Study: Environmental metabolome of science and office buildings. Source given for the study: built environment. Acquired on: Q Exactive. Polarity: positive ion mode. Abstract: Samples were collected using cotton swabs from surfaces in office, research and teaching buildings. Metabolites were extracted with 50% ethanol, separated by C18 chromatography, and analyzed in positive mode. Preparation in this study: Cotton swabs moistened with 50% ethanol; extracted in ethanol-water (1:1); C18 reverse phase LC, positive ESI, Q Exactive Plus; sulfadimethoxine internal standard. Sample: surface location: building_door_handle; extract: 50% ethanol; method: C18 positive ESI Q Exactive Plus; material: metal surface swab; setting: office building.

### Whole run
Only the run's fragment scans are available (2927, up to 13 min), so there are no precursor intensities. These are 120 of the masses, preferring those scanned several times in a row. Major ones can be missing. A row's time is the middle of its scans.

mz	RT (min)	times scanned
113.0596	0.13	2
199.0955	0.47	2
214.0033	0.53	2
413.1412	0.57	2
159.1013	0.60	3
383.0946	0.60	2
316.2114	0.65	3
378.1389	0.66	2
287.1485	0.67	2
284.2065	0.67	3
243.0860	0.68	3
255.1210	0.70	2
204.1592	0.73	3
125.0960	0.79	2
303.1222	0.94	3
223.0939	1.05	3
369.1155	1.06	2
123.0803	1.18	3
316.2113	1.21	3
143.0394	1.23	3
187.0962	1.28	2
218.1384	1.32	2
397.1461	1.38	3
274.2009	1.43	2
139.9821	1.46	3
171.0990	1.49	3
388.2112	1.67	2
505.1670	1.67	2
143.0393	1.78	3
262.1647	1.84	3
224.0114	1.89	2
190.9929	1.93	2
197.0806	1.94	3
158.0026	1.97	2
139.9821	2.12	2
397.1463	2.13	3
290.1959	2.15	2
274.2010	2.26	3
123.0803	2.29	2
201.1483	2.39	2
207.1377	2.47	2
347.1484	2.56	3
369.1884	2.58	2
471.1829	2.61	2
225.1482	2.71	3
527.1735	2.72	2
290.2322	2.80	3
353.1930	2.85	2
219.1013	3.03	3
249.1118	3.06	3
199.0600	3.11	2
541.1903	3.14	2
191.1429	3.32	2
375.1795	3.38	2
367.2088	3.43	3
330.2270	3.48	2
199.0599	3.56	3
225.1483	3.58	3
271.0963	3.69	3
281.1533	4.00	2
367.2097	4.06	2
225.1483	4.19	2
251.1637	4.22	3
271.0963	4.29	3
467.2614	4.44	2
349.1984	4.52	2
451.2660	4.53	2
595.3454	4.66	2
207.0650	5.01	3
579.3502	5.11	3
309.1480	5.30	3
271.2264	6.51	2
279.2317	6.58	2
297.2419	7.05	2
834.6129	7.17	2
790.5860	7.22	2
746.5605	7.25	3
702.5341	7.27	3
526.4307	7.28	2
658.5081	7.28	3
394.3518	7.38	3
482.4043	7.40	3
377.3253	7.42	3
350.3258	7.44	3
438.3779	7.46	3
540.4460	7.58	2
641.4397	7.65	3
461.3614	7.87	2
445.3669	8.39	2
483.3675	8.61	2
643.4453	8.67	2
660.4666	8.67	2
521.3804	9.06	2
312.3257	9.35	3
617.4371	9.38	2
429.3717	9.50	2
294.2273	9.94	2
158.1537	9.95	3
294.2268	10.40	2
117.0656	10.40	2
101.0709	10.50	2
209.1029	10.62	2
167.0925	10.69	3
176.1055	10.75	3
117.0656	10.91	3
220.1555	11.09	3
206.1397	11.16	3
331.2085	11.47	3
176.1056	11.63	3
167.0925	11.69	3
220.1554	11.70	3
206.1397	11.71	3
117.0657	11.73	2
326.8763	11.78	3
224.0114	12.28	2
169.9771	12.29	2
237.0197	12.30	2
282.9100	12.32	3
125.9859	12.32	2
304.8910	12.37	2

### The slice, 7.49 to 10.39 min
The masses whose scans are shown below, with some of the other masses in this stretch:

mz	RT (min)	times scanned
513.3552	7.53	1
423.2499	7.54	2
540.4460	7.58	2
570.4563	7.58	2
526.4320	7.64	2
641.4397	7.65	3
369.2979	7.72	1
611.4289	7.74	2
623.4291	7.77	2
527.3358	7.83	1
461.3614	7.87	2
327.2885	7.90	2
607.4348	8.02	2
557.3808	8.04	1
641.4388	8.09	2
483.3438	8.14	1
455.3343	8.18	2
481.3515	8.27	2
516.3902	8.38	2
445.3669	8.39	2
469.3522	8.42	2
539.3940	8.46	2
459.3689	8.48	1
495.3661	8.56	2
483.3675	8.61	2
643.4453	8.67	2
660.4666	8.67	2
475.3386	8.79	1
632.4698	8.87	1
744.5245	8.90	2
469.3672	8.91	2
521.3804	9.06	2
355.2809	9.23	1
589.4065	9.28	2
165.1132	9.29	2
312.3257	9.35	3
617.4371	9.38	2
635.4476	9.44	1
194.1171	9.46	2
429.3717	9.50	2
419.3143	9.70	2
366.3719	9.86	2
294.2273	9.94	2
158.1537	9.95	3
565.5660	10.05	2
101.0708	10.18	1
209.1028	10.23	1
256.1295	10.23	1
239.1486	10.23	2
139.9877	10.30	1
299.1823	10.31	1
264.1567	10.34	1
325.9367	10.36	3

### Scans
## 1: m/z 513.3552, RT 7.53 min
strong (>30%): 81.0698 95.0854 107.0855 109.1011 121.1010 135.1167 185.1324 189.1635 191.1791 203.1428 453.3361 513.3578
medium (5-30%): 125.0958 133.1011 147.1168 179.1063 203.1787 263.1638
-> Formula only (level 4): C32H48O5, [M+H]+.
Peak assignments: 513.3578 = C32H49O5+ precursor | 453.3361 = C30H45O3+ (loss of C2H4O2) | 263.1638 = C16H23O3+ | 203.1787 = C15H23+ | 203.1428 = C14H19O+ | 191.1791 = C14H23+ | 189.1635 = C14H21+ | 185.1324 = C14H17+ | 179.1063 = C11H15O2+ | 147.1168 = C11H15+ | 135.1167 = C10H15+ | 133.1011 = C10H13+ | 109.1011 = C8H13+ | 107.0855 = C8H11+ | 95.0854 = C7H11+ | 81.0698 = C6H9+

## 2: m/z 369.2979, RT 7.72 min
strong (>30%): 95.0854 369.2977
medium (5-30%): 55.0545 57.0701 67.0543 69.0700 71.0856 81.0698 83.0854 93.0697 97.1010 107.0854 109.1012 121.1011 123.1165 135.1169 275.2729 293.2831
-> The ion is C22H41O4+. Estimated probability 1.00.
Peak assignments: 369.2977 = C22H41O4+ precursor | 293.2831 = C20H37O+ (loss of C2H4O3) | 275.2729 = C20H35+ (loss of C2H6O4) | 135.1169 = C10H15+ | 123.1165 = C9H15+ | 109.1012 = C8H13+ | 107.0854 = C8H11+ | 97.1010 = C7H13+ | 95.0854 = C7H11+ | 93.0697 = C7H9+ | 83.0854 = C6H11+ | 81.0698 = C6H9+ | 71.0856 = C5H11+ | 69.0700 = C5H9+ | 67.0543 = C5H7+ | 57.0701 = C4H9+ | 55.0545 = C4H7+

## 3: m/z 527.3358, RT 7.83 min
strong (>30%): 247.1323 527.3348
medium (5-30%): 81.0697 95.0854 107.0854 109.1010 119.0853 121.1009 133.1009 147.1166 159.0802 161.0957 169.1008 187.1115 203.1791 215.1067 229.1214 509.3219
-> Ion formula probably C32H47O6+. Estimated probability 0.63.
Peak assignments: 527.3348 = C32H47O6+ precursor | 247.1323 = C15H19O3+ | 229.1214 = C15H17O2+ | 215.1067 = C14H15O2+ | 203.1791 = C15H23+ | 187.1115 = C13H15O+ | 169.1008 = C13H13+ | 161.0957 = C11H13O+ | 159.0802 = C11H11O+ | 147.1166 = C11H15+ | 133.1009 = C10H13+ | 119.0853 = C9H11+ | 109.1010 = C8H13+ | 107.0854 = C8H11+ | 95.0854 = C7H11+ | 81.0697 = C6H9+

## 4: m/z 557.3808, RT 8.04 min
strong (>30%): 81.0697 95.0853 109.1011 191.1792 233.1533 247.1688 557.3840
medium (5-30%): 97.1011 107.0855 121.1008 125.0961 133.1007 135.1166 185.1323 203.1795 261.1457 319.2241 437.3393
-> Likely formula C34H52O6 ([M+H]+, ion C34H53O6+). Estimated probability 0.95. Likely class: Prenol lipids.
Peak assignments: 557.3840 = C34H53O6+ precursor | 247.1688 = C16H23O2+ | 233.1533 = C15H21O2+ | 203.1795 = C15H23+ | 191.1792 = C14H23+ | 185.1323 = C14H17+ | 135.1166 = C10H15+ | 133.1007 = C10H13+ | 109.1011 = C8H13+ | 107.0855 = C8H11+ | 97.1011 = C7H13+ | 95.0853 = C7H11+ | 81.0697 = C6H9+

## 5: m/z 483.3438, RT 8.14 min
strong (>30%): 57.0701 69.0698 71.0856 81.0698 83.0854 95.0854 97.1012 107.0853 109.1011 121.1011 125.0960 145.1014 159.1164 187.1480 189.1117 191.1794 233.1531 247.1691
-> The ion is C29H48NaO4+. This ion alone may not settle the call. Estimated probability 0.96.
Peak assignments: 247.1691 = C16H23O2+ | 233.1531 = C15H21O2+ | 191.1794 = C14H23+ | 189.1117 = C9H17O4+ | 187.1480 = C14H19+ | 159.1164 = C12H15+ | 145.1014 = C11H13+ | 109.1011 = C8H13+ | 107.0853 = C8H11+ | 97.1012 = C7H13+ | 95.0854 = C7H11+ | 83.0854 = C6H11+ | 81.0698 = C6H9+ | 71.0856 = C5H11+ | 69.0698 = C5H9+ | 57.0701 = C4H9+

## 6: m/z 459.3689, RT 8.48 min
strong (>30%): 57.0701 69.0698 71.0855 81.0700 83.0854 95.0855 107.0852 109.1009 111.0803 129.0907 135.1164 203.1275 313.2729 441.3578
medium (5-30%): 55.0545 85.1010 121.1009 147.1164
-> Formula only (level 4): C27H46N4O2, [M+H]+.
Peak assignments: 441.3578 = C27H45N4O+ (loss of H2O) | 147.1164 = C11H15+ | 135.1164 = C10H15+ | 129.0907 = C7H13O2+ | 111.0803 = C7H11O+ | 109.1009 = C8H13+ | 107.0852 = C8H11+ | 95.0855 = C7H11+ | 85.1010 = C6H13+ | 83.0854 = C6H11+ | 81.0700 = C6H9+ | 71.0855 = C5H11+ | 69.0698 = C5H9+ | 57.0701 = C4H9+ | 55.0545 = C4H7+

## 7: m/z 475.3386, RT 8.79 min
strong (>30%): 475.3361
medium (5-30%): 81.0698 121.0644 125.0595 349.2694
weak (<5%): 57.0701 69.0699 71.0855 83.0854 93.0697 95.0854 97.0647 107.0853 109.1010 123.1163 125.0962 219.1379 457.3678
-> Ion formula probably C27H48NaO5+. This ion alone may not settle the call. Estimated probability 0.76.
Peak assignments: 475.3361 = C27H48NaO5+ precursor | 219.1379 = C14H19O2+ | 125.0595 = C7H9O2+ | 123.1163 = C9H15+ | 121.0644 = C8H9O+ | 109.1010 = C8H13+ | 107.0853 = C8H11+ | 97.0647 = C6H9O+ | 95.0854 = C7H11+ | 93.0697 = C7H9+ | 83.0854 = C6H11+ | 81.0698 = C6H9+ | 71.0855 = C5H11+ | 69.0699 = C5H9+ | 57.0701 = C4H9+

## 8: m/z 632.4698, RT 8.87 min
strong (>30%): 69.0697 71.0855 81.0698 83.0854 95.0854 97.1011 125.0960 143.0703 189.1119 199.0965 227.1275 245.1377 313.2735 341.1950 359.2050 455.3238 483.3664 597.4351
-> The ion is C34H66NO9+. Estimated probability 0.99.
Peak assignments: 597.4351 = C34H61O8+ (loss of H2O + NH3) | 483.3664 = C28H51O6+ | 455.3238 = C25H45NO6+• | 359.2050 = C18H31O7+ | 341.1950 = C18H29O6+ | 313.2735 = C19H37O3+ | 245.1377 = C12H21O5+ | 227.1275 = C12H19O4+ | 199.0965 = C10H15O4+ | 189.1119 = C9H17O4+ | 143.0703 = C7H11O3+ | 97.1011 = C7H13+ | 95.0854 = C7H11+ | 83.0854 = C6H11+ | 81.0698 = C6H9+ | 71.0855 = C5H11+ | 69.0697 = C5H9+

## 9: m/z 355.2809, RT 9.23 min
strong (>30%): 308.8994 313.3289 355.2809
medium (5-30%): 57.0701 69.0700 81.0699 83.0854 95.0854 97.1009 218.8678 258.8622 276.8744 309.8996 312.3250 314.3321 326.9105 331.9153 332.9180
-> Fragments with one fitting formula: 97.1009 C7H13+, 95.0854 C7H11+, 83.0854 C6H11+, 81.0699 C6H9+, 69.0700 C5H9+, 57.0701 C4H9+.

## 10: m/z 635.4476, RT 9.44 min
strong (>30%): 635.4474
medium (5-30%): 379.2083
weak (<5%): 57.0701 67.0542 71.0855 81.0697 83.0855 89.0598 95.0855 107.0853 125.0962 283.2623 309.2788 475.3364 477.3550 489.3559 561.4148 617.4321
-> Likely formula C35H64O8 ([M+Na]+, ion C35H64NaO8+). Estimated probability 0.92.
Peak assignments: 635.4474 = C35H64NaO8+ precursor | 561.4148 = C34H57O6+ | 489.3559 = C28H50NaO5+ | 477.3550 = C27H50NaO5+ | 379.2083 = C19H32NaO6+ | 309.2788 = C20H37O2+ | 283.2623 = C18H35O2+ | 107.0853 = C8H11+ | 95.0855 = C7H11+ | 83.0855 = C6H11+ | 81.0697 = C6H9+ | 71.0855 = C5H11+ | 67.0542 = C5H7+ | 57.0701 = C4H9+

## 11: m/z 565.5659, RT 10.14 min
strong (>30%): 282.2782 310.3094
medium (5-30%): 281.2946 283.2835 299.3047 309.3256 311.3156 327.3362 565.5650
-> Likely N-[2-(hexadecanoylamino)ethyl]octadecanamide, CCCCCCCCCCCCCCCCCC(=O)NCCNC(=O)CCCCCCCCCCCCCCC or a close isomer (C36H72N2O2, [M+H]+). Estimated probability 0.73. Likely class: Fatty Acyls.
Peak assignments: 565.5650 = C36H73N2O2+ precursor | 327.3362 = C20H43N2O+ | 310.3094 = C20H40NO+ | 309.3256 = C20H41N2+ | 299.3047 = C18H39N2O+ | 282.2782 = C18H36NO+ | 281.2946 = C18H37N2+

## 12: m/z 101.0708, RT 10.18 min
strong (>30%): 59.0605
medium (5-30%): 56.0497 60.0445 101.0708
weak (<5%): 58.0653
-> Likely formula C4H8N2O ([M+H]+, ion C4H9N2O+). Estimated probability 0.80.
Peak assignments: 101.0708 = C4H9N2O+ precursor | 60.0445 = C2H6NO+ (loss of C2H3N) | 59.0605 = C2H7N2+ (loss of C2H2O) | 58.0653 = C3H8N+ (loss of HNCO) | 56.0497 = C3H6N+ (loss of CH3NO)

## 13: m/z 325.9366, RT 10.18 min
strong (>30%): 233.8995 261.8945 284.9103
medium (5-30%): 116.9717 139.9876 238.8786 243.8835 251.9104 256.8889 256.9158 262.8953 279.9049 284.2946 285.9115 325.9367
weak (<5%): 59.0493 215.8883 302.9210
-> Reads as inorganic or metal-containing ion. Estimated probability 0.80.

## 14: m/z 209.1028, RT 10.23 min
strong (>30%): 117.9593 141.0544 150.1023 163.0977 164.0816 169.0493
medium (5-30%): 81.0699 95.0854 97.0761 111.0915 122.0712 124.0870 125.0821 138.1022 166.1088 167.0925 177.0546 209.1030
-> Ion formula probably C9H13N4O2+. This scan alone may not settle the call. Estimated probability 0.76.
Peak assignments: 209.1030 = C9H13N4O2+ precursor | 167.0925 = C7H11N4O+ (loss of C2H2O) | 164.0816 = C8H10N3O+ (loss of CH3NO) | 163.0977 = C8H11N4+ (loss of CH2O2) | 150.1023 = C8H12N3+ (loss of CHNO2) | 138.1022 = C7H12N3+ (loss of C2HNO2) | 125.0821 = C5H9N4+ (loss of C4H4O2) | 124.0870 = C6H10N3+ (loss of C3H3NO2) | 122.0712 = C6H8N3+ (loss of C3H5NO2) | 111.0915 = C6H11N2+ (loss of C3H2N2O2) | 97.0761 = C5H9N2+ | 95.0854 = C7H11+ | 81.0699 = C6H9+

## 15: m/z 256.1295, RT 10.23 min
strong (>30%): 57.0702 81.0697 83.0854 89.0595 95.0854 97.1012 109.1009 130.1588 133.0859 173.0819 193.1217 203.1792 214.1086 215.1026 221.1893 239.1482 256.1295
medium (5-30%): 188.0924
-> Fragments with one fitting formula: 173.0819 C9H9N4+, 133.0859 C6H13O3+, 130.1588 C8H20N+, 109.1009 C8H13+, 97.1012 C7H13+, 95.0854 C7H11+, 89.0595 C4H9O2+, 83.0854 C6H11+, 81.0697 C6H9+, 57.0702 C4H9+.

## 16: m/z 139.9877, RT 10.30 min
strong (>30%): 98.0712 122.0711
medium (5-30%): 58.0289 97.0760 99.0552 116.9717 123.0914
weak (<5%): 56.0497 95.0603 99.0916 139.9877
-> No annotation.

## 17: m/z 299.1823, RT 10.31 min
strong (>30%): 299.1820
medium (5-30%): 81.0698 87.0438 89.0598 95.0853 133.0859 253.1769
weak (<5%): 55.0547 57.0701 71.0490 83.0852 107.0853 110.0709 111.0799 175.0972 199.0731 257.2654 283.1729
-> Likely formula C14H28O5 ([M+Na]+, ion C14H28NaO5+). This ion alone may not settle the call. Estimated probability 0.90.
Peak assignments: 299.1820 = C14H28NaO5+ precursor | 253.1769 = C13H26NaO3+ (loss of CH2O2) | 175.0972 = C8H15O4+ | 133.0859 = C6H13O3+ | 111.0799 = C7H11O+ | 107.0853 = C8H11+ | 95.0853 = C7H11+ | 89.0598 = C4H9O2+ | 87.0438 = C4H7O2+ | 83.0852 = C6H11+ | 81.0698 = C6H9+ | 71.0490 = C4H7O+ | 57.0701 = C4H9+ | 55.0547 = C4H7+

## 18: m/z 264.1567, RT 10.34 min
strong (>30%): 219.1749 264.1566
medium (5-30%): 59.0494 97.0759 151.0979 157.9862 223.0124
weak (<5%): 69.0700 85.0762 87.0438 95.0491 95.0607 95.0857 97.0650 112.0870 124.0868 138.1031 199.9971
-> Fragments with one fitting formula: 151.0979 C7H11N4+, 112.0870 C5H10N3+, 97.0759 C5H9N2+, 97.0650 C6H9O+, 95.0857 C7H11+, 95.0491 C6H7O+, 87.0438 C4H7O2+, 85.0762 C4H9N2+, 69.0700 C5H9+, 59.0494 C3H7O+.

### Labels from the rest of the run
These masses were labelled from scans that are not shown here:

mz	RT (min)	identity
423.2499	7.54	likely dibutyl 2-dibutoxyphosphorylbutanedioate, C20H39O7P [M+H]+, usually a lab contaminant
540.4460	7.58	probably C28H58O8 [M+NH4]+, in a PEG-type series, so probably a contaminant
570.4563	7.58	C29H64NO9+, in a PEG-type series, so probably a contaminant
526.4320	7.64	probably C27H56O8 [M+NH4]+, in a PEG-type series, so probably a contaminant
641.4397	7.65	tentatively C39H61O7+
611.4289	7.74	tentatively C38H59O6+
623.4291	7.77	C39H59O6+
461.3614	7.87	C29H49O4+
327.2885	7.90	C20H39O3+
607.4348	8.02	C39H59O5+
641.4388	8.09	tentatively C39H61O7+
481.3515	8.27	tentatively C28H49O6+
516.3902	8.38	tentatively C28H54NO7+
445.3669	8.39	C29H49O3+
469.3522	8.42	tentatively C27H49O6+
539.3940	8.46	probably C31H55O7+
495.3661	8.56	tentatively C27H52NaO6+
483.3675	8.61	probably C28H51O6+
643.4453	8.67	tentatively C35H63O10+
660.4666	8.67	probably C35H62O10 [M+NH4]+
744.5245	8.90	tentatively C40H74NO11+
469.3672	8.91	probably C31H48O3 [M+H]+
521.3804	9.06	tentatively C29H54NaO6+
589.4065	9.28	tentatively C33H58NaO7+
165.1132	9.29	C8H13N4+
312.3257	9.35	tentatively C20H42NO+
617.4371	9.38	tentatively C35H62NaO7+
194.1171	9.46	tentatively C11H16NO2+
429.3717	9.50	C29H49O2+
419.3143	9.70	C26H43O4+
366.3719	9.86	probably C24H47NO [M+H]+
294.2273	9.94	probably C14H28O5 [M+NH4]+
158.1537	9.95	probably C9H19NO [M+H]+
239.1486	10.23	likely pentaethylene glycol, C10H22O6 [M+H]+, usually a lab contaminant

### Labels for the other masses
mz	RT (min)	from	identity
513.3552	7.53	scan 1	probably C32H48O5 [M+H]+
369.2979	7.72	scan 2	C22H41O4+
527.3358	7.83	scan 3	tentatively C32H47O6+
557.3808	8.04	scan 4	probably C34H52O6 [M+H]+
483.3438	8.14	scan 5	probably C29H48NaO4+
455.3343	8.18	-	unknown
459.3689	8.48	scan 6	probably C27H46N4O2 [M+H]+
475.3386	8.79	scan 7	tentatively C27H48NaO5+
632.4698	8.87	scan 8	C34H66NO9+
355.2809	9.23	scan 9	unknown
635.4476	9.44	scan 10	probably C35H64O8 [M+Na]+
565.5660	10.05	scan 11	likely N-[2-(hexadecanoylamino)ethyl]octadecanamide or an isomer, C36H72N2O2 [M+H]+, usually a lab contaminant
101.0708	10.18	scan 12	probably C4H8N2O [M+H]+
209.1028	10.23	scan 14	tentatively C9H13N4O2+
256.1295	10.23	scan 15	unknown
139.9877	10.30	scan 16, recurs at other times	unknown (perhaps background, or a peak's tail)
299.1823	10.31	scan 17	probably C14H28O5 [M+Na]+
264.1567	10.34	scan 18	unknown
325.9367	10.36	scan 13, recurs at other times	probably an inorganic or metal-containing ion (perhaps background, or a peak's tail)